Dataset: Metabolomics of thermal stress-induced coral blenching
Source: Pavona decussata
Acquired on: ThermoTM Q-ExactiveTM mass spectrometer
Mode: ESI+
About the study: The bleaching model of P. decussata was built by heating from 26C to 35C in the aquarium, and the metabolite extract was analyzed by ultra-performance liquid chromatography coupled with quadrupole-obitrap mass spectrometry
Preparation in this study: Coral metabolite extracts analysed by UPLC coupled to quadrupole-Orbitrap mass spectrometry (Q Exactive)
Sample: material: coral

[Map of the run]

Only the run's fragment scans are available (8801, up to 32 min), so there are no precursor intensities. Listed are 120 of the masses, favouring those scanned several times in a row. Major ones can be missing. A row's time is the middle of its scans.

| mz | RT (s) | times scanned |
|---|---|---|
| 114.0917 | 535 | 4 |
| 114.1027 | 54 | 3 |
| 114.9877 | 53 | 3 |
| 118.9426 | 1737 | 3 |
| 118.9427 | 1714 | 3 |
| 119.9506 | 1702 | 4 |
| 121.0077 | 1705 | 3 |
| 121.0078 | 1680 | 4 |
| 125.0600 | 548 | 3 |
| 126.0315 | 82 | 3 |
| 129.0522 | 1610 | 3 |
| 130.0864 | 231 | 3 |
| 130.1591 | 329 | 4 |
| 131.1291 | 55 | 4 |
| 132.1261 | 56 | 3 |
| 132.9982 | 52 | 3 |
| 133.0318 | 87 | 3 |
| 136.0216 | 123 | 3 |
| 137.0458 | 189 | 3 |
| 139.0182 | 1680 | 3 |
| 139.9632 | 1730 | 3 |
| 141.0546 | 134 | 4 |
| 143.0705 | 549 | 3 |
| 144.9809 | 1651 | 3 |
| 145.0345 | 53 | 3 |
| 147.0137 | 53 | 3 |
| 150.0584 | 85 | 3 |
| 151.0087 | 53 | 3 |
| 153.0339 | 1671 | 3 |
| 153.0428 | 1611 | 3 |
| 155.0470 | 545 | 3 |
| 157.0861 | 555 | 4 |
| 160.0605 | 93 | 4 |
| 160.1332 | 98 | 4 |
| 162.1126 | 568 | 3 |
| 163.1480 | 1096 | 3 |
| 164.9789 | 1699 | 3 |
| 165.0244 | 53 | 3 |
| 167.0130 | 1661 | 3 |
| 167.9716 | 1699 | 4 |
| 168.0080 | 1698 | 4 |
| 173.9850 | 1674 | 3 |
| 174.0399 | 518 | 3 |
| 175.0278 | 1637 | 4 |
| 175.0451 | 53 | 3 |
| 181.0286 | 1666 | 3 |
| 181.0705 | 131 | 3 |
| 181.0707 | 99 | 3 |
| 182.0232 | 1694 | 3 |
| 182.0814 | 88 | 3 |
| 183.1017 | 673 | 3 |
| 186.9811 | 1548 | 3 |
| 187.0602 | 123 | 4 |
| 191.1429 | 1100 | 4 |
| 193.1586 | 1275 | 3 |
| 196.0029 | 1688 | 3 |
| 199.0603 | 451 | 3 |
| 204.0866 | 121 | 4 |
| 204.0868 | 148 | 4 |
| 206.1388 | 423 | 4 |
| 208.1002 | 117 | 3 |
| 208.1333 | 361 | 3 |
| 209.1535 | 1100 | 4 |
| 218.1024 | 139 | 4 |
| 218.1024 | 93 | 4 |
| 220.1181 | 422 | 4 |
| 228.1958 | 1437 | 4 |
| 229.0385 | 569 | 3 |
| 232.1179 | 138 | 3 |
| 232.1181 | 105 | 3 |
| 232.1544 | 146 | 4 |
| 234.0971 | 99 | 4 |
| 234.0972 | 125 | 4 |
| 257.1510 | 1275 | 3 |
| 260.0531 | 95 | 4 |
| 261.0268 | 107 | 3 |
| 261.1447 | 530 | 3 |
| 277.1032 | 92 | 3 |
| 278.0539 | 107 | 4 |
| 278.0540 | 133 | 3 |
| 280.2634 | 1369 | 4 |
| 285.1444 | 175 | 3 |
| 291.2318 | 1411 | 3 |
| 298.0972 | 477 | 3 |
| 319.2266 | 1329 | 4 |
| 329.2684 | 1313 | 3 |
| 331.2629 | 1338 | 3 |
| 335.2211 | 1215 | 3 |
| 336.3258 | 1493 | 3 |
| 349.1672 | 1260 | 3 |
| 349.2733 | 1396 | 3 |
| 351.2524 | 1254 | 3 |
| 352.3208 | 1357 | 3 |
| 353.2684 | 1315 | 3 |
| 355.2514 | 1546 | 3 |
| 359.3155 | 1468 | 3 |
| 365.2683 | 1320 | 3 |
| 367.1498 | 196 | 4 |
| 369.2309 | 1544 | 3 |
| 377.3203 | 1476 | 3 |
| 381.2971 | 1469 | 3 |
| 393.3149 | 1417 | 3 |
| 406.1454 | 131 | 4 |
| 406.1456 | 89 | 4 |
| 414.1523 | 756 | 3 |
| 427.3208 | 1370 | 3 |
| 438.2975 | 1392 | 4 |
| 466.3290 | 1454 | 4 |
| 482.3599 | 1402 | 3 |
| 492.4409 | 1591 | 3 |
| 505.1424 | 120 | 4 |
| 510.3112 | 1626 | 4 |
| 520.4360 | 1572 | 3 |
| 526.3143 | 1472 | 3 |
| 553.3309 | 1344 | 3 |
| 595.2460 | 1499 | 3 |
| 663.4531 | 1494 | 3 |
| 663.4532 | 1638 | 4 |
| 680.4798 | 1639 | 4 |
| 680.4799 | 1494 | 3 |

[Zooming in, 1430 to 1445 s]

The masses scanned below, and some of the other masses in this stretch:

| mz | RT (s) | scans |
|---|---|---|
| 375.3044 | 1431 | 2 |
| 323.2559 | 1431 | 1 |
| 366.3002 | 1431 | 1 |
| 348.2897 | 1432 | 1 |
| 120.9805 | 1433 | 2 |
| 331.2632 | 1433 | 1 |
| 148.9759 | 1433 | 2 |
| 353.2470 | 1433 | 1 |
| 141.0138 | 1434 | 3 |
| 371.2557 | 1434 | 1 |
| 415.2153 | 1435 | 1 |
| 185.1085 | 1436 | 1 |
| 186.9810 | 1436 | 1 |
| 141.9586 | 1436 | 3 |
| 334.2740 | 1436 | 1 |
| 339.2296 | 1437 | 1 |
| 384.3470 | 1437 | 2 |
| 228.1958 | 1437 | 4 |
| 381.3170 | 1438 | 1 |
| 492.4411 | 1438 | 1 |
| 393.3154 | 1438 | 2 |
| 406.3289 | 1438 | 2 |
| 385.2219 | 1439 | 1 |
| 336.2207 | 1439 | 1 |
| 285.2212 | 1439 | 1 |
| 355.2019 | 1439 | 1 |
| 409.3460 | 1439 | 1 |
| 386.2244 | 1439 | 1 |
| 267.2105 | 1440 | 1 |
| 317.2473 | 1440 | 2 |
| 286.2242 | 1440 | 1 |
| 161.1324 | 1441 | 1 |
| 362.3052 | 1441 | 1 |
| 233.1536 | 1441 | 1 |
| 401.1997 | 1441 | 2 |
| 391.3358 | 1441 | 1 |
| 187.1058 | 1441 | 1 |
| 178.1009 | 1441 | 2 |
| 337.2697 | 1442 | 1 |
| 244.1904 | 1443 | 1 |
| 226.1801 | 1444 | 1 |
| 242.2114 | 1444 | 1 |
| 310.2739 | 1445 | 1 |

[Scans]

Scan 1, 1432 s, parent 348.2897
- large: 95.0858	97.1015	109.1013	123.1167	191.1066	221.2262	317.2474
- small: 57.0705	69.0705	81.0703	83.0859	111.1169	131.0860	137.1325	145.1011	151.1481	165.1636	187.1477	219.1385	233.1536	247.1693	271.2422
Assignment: Composition C22H38NO2+; not identified further. Estimated probability 0.98.
Peak assignments:
- 317.2474 C21H33O2+ (loss of CH5N)
- 271.2422 C20H31+ (loss of C2H7NO2)
- 233.1536 C15H21O2+
- 221.2262 C16H29+
- 191.1066 C12H15O2+
- 151.1481 C11H19+
- 145.1011 C11H13+
- 137.1325 C10H17+
- 123.1167 C9H15+
- 111.1169 C8H15+
- 109.1013 C8H13+
- 97.1015 C7H13+
- 95.0858 C7H11+
- 83.0859 C6H11+
- 81.0703 C6H9+
- 69.0705 C5H9+
- 57.0705 C4H9+

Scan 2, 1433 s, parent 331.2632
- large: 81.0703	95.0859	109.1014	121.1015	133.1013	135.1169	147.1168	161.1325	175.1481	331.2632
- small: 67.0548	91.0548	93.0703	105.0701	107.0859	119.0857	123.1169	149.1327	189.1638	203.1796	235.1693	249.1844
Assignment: A weak lead: FA 22:4;O, C22H36O3, [M+H-H2O]+. Estimated probability 0.84.
Peak assignments:
- 331.2632 precursor
- 249.1844 C16H25O2+ (loss of C6H10)
- 235.1693 C15H23O2+ (loss of C7H12)
- 203.1796 C15H23+
- 189.1638 C14H21+
- 175.1481 C13H19+
- 161.1325 C12H17+
- 149.1327 C11H17+
- 147.1168 C11H15+
- 135.1169 C10H15+
- 133.1013 C10H13+
- 123.1169 C9H15+
- 121.1015 C9H13+
- 119.0857 C9H11+
- 109.1014 C8H13+
- 107.0859 C8H11+
- 105.0701 C8H9+
- 95.0859 C7H11+
- 93.0703 C7H9+
- 91.0548 C7H7+
- 81.0703 C6H9+
- 67.0548 C5H7+

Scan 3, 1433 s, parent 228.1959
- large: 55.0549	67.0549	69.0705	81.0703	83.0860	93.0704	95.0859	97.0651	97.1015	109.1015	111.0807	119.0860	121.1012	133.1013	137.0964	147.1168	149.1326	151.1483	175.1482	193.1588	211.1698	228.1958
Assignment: Composition C13H26NO2+; not identified further. Estimated probability 1.00.
Peak assignments:
- 228.1958 precursor
- 211.1698 C13H23O2+ (loss of NH3)
- 193.1588 C13H21O+ (loss of H2O + NH3)
- 175.1482 C13H19+ (loss of 2 H2O + NH3)
- 151.1483 C11H19+ (loss of C2H7NO2)
- 149.1326 C11H17+
- 147.1168 C11H15+
- 133.1013 C10H13+
- 121.1012 C9H13+
- 119.0860 C9H11+
- 111.0807 C7H11O+
- 109.1015 C8H13+
- 97.1015 C7H13+
- 97.0651 C6H9O+
- 95.0859 C7H11+
- 93.0704 C7H9+
- 83.0860 C6H11+
- 81.0703 C6H9+
- 69.0705 C5H9+
- 67.0549 C5H7+
- 55.0549 C4H7+

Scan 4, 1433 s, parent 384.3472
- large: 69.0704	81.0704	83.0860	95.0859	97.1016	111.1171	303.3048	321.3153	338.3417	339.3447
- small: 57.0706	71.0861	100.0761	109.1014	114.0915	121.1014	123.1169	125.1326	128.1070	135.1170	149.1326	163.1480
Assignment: Likely formula C23H45NO3 ([M+H]+, ion C23H46NO3+). Estimated probability 0.99.
Peak assignments:
- 338.3417 C22H44NO+ (loss of CH2O2)
- 321.3153 C22H41O+ (loss of CH5NO2)
- 303.3048 C22H39+
- 163.1480 C12H19+
- 149.1326 C11H17+
- 135.1170 C10H15+
- 128.1070 C7H14NO+
- 125.1326 C9H17+
- 123.1169 C9H15+
- 121.1014 C9H13+
- 114.0915 C6H12NO+
- 111.1171 C8H15+
- 109.1014 C8H13+
- 100.0761 C5H10NO+
- 97.1016 C7H13+
- 95.0859 C7H11+
- 83.0860 C6H11+
- 81.0704 C6H9+
- 71.0861 C5H11+
- 69.0704 C5H9+
- 57.0706 C4H9+

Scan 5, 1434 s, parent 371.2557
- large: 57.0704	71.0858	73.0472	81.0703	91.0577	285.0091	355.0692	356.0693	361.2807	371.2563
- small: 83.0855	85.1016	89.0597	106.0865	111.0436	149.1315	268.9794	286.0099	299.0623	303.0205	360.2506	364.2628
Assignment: Composition C22H36NaO3+; not identified further. Another ion of the same compound would help confirm this.

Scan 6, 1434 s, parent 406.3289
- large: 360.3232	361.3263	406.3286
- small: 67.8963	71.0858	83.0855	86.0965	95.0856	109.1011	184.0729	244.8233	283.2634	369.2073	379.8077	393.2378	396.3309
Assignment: Comes out with scan 4, and the two masses fit one molecule, C23H45NO3, as [M+H]+ there and [M+Na]+ here. So this ion is probably C23H45NNaO3+.
Peak assignments:
- 406.3286 precursor
- 360.3232 C22H43NNaO+ (loss of CH2O2)

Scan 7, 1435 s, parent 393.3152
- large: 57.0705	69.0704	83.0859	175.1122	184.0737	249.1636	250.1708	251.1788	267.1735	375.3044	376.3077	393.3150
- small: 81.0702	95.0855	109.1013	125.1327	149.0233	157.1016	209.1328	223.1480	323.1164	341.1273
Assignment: Composition C28H41O+; not identified further. Estimated probability 0.97.
Peak assignments:
- 393.3150 precursor
- 375.3044 C28H39+ (loss of H2O)
- 249.1636 C19H21+
- 223.1480 C17H19+
- 209.1328 C16H17+
- 175.1122 C12H15O+
- 157.1016 C12H13+
- 125.1327 C9H17+
- 109.1013 C8H13+
- 95.0855 C7H11+
- 83.0859 C6H11+
- 81.0702 C6H9+
- 69.0704 C5H9+
- 57.0705 C4H9+

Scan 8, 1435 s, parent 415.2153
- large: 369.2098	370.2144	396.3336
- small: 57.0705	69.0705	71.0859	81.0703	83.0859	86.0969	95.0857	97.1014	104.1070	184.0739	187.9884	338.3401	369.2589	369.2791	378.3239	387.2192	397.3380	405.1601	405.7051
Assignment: Losses from the precursor: CH2O2 to 369.2098. Tentative formulas, best first: C24H32ClN2O2+, score 0.09. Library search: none.

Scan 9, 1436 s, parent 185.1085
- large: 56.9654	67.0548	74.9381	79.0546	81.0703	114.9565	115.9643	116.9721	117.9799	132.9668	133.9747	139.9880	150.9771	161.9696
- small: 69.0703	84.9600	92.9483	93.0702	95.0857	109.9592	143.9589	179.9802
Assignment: Fragments with one fitting formula: 95.0857 C7H11+, 93.0702 C7H9+, 81.0703 C6H9+, 79.0546 C6H7+, 69.0703 C5H9+, 67.0548 C5H7+. No confident formula. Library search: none.

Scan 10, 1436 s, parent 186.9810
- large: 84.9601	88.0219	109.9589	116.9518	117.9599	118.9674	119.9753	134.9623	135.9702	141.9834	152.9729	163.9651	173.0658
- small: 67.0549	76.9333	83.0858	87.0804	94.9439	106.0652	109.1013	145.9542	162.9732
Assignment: Reads as inorganic or metal-containing ion. Estimated probability 0.80.

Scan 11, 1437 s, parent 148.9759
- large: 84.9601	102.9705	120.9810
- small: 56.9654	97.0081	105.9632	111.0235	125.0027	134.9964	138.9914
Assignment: Losses from the precursor: CO to 120.9810, CH2O2 to 102.9705, CH2O2 + H2O to 84.9601. No confident formula. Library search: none.

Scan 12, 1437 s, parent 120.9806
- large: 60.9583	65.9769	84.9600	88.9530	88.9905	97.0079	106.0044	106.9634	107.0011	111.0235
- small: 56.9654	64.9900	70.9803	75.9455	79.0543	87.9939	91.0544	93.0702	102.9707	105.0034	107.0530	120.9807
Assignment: Losses from the precursor: 2 H2O to 84.9600. No confident formula. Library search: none.

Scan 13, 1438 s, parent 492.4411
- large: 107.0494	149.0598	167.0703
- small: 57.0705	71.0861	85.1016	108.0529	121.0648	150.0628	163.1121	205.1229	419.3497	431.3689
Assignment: [M+NH4]+ of C31H54O3; a weak lead is octadecyl 3-(3-tert-butyl-4-hydroxyphenyl)propanoate, CCCCCCCCCCCCCCCCCCOC(=O)CCc1ccc(O)c(C(C)(C)C)c1 or something close to it. Estimated probability 0.52. Likely class: Fatty Acyls.
Possible structures for C31H54O3 [M+NH4]+ (probability):
- octadecyl 3-(3-tert-butyl-4-hydroxyphenyl)propanoate, CCCCCCCCCCCCCCCCCCOC(=O)CCc1ccc(O)c(C(C)(C)C)c1, p=41%
- tetradecyl 3-(3,5-ditert-butyl-4-hydroxyphenyl)propanoate, CCCCCCCCCCCCCCOC(=O)CCc1cc(C(C)(C)C)c(O)c(C(C)(C)C)c1, p=4%
- other, p=55%
Peak assignments:
- 167.0703 C9H11O3+
- 163.1121 C11H15O+
- 149.0598 C9H9O2+
- 107.0494 C7H7O+
- 85.1016 C6H13+
- 71.0861 C5H11+
- 57.0705 C4H9+

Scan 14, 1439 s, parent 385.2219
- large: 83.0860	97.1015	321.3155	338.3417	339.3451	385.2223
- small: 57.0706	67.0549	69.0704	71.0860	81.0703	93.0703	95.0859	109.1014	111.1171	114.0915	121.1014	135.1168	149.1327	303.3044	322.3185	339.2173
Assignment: Losses from the precursor: CH2O2 to 339.2173. Fragments with one fitting formula: 149.1327 C11H17+, 135.1168 C10H15+, 121.1014 C9H13+, 114.0915 C6H12NO+, 111.1171 C8H15+, 109.1014 C8H13+, 97.1015 C7H13+, 95.0859 C7H11+, 93.0703 C7H9+, 83.0860 C6H11+, 81.0703 C6H9+, 71.0860 C5H11+, 69.0704 C5H9+, 67.0549 C5H7+, 57.0706 C4H9+. No confident formula. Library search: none.

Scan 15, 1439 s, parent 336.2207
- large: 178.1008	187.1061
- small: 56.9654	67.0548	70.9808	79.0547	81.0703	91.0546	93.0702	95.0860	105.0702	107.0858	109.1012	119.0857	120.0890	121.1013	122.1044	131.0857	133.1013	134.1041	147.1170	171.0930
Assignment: Fragments with one fitting formula: 93.0702 C7H9+, 81.0703 C6H9+, 67.0548 C5H7+. No confident formula. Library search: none.

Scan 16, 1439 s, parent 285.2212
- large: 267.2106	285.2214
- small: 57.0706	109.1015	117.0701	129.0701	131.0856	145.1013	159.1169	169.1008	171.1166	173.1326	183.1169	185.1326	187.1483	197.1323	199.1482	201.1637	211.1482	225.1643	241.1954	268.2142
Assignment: Composition C20H29O+; not identified further. Estimated probability 1.00. Likely class: Fatty Acyls.
Peak assignments:
- 285.2214 precursor
- 267.2106 C20H27+ (loss of H2O)
- 241.1954 C18H25+ (loss of C2H4O)
- 225.1643 C17H21+ (loss of C3H8O)
- 211.1482 C16H19+ (loss of C4H10O)
- 201.1637 C15H21+ (loss of C5H8O)
- 199.1482 C15H19+ (loss of C5H10O)
- 197.1323 C15H17+ (loss of C5H12O)
- 187.1483 C14H19+ (loss of C6H10O)
- 185.1326 C14H17+
- 183.1169 C14H15+
- 173.1326 C13H17+
- 171.1166 C13H15+
- 169.1008 C13H13+
- 159.1169 C12H15+
- 145.1013 C11H13+
- 131.0856 C10H11+
- 129.0701 C10H9+
- 117.0701 C9H9+
- 109.1015 C8H13+
- 57.0706 C4H9+

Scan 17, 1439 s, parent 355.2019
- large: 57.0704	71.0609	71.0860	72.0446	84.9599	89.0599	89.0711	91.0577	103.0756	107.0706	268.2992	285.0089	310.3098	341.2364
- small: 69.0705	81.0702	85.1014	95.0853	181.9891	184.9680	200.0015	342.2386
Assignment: Best ion formula, uncertain: C21H32KO2+. Another ion of the same compound would help confirm this. Much of the strong signal is not assigned to this ion.

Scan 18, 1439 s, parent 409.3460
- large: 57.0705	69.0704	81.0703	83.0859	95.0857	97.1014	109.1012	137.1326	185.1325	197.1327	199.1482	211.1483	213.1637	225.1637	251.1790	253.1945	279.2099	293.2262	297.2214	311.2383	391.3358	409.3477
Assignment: Composition C29H45O+; not identified further. Estimated probability 0.96.
Peak assignments:
- 409.3477 precursor
- 391.3358 C29H43+ (loss of H2O)
- 311.2383 C22H31O+ (loss of C7H14)
- 297.2214 C21H29O+
- 293.2262 C22H29+
- 251.1790 C19H23+
- 225.1637 C17H21+
- 213.1637 C16H21+
- 211.1483 C16H19+
- 199.1482 C15H19+
- 197.1327 C15H17+
- 185.1325 C14H17+
- 137.1326 C10H17+
- 109.1012 C8H13+
- 97.1014 C7H13+
- 95.0857 C7H11+
- 83.0859 C6H11+
- 81.0703 C6H9+
- 69.0704 C5H9+
- 57.0705 C4H9+

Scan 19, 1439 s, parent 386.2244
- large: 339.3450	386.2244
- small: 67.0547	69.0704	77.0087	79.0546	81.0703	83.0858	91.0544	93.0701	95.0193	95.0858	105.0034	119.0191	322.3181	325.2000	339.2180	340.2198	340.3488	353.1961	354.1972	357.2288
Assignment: Losses from the precursor: CH2O2 to 340.2198. Fragments with one fitting formula: 95.0858 C7H11+, 93.0701 C7H9+, 91.0544 C7H7+, 83.0858 C6H11+, 81.0703 C6H9+, 79.0546 C6H7+, 69.0704 C5H9+, 67.0547 C5H7+. No confident formula. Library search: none.

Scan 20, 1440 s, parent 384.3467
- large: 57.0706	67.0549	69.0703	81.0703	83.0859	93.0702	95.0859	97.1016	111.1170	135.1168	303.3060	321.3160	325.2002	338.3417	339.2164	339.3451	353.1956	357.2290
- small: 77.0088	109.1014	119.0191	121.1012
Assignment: Composition C23H46NO3+; not identified further. Estimated probability 0.99.
Peak assignments:
- 338.3417 C22H44NO+ (loss of CH2O2)
- 321.3160 C22H41O+ (loss of CH5NO2)
- 303.3060 C22H39+
- 135.1168 C10H15+
- 121.1012 C9H13+
- 111.1170 C8H15+
- 109.1014 C8H13+
- 97.1016 C7H13+
- 95.0859 C7H11+
- 93.0702 C7H9+
- 83.0859 C6H11+
- 81.0703 C6H9+
- 69.0703 C5H9+
- 67.0549 C5H7+
- 57.0706 C4H9+

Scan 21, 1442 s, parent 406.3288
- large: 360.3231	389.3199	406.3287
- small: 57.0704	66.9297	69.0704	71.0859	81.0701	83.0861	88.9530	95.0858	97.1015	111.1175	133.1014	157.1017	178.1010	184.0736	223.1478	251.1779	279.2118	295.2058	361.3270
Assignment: Appears at about the same time as scan 4, and the two masses fit one molecule, C23H45NO3, as [M+H]+ there and [M+Na]+ here. The ion is then C23H45NNaO3+.
Peak assignments:
- 406.3287 precursor
- 360.3231 C22H43NNaO+ (loss of CH2O2)
- 157.1017 C12H13+
- 133.1014 C10H13+
- 111.1175 C8H15+
- 97.1015 C7H13+
- 95.0858 C7H11+
- 83.0861 C6H11+
- 81.0701 C6H9+
- 71.0859 C5H11+
- 69.0704 C5H9+
- 57.0704 C4H9+

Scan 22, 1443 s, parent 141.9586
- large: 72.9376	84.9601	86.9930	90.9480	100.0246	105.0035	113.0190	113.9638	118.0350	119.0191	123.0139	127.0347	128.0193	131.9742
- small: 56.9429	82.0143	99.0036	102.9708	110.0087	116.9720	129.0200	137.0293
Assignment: Likely iron adduct ion: FeC3H4NO2+. Estimated probability 0.93.

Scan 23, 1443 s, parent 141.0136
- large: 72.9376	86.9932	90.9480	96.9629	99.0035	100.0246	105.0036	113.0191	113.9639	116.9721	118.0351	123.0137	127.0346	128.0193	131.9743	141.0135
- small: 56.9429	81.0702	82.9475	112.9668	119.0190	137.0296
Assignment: Reads as inorganic or metal-containing ion. A better scan would help confirm this. Estimated probability 0.78.

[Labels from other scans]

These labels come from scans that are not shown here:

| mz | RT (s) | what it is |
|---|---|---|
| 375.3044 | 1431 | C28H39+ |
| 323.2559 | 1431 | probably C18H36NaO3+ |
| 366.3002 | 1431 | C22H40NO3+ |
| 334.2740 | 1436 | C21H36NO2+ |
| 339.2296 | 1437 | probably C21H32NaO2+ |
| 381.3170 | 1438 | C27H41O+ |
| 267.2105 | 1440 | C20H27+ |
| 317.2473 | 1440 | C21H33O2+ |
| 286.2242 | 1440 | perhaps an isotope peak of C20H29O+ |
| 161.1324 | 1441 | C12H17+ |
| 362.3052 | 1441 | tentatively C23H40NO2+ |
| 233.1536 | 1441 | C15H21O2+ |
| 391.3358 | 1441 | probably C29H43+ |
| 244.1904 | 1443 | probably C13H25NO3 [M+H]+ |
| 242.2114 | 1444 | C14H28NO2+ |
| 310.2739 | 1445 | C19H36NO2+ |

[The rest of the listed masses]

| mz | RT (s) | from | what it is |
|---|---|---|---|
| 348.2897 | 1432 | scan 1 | C22H38NO2+ |
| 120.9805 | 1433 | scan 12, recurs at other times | no label (perhaps background, or a peak's tail) |
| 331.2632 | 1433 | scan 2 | tentatively FA 22:4;O, C22H36O3 [M+H-H2O]+ |
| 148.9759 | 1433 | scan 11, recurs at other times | no label (perhaps background, or a peak's tail) |
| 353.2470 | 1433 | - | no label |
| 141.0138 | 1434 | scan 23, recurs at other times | probably an inorganic or metal-containing ion (perhaps background, or a peak's tail) |
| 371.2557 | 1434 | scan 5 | probably C22H36NaO3+ |
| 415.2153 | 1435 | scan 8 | no label |
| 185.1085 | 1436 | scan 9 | no label |
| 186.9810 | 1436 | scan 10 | probably an inorganic or metal-containing ion |
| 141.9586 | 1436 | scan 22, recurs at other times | probably an iron adduct ion (perhaps background, or a peak's tail) |
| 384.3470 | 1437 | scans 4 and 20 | probably C23H45NO3 [M+H]+ |
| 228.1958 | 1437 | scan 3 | C13H26NO2+ |
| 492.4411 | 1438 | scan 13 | tentatively octadecyl 3-(3-tert-butyl-4-hydroxyphenyl)propanoate or an isomer, C31H54O3 [M+NH4]+, usually a lab contaminant |
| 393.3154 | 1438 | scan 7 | C28H41O+ |
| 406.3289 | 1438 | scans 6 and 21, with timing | probably [M+Na]+ of the molecule that gives 384.3470 (C23H45NO3) |
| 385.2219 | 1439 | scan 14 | no label |
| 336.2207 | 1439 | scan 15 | no label |
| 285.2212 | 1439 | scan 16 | C20H29O+ |
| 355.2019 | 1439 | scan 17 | tentatively C21H32KO2+ (the spectrum may be mixed) |
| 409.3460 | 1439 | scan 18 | C29H45O+ |
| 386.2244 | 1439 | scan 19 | no label |
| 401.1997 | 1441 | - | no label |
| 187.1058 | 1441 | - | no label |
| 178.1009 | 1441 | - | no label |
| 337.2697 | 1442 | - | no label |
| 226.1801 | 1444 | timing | probably [M+H-H2O]+ of the molecule that gives 244.1904 (C13H25NO3) |

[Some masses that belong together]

- At 1437 s, 2 masses probably come from one molecule, C23H45NO3: 384.3470 [M+H]+ and 406.3289 [M+Na]+.
- At 1443 s, 2 masses probably come from one molecule, C13H25NO3: 244.1904 [M+H]+ and 226.1801 [M+H-H2O]+.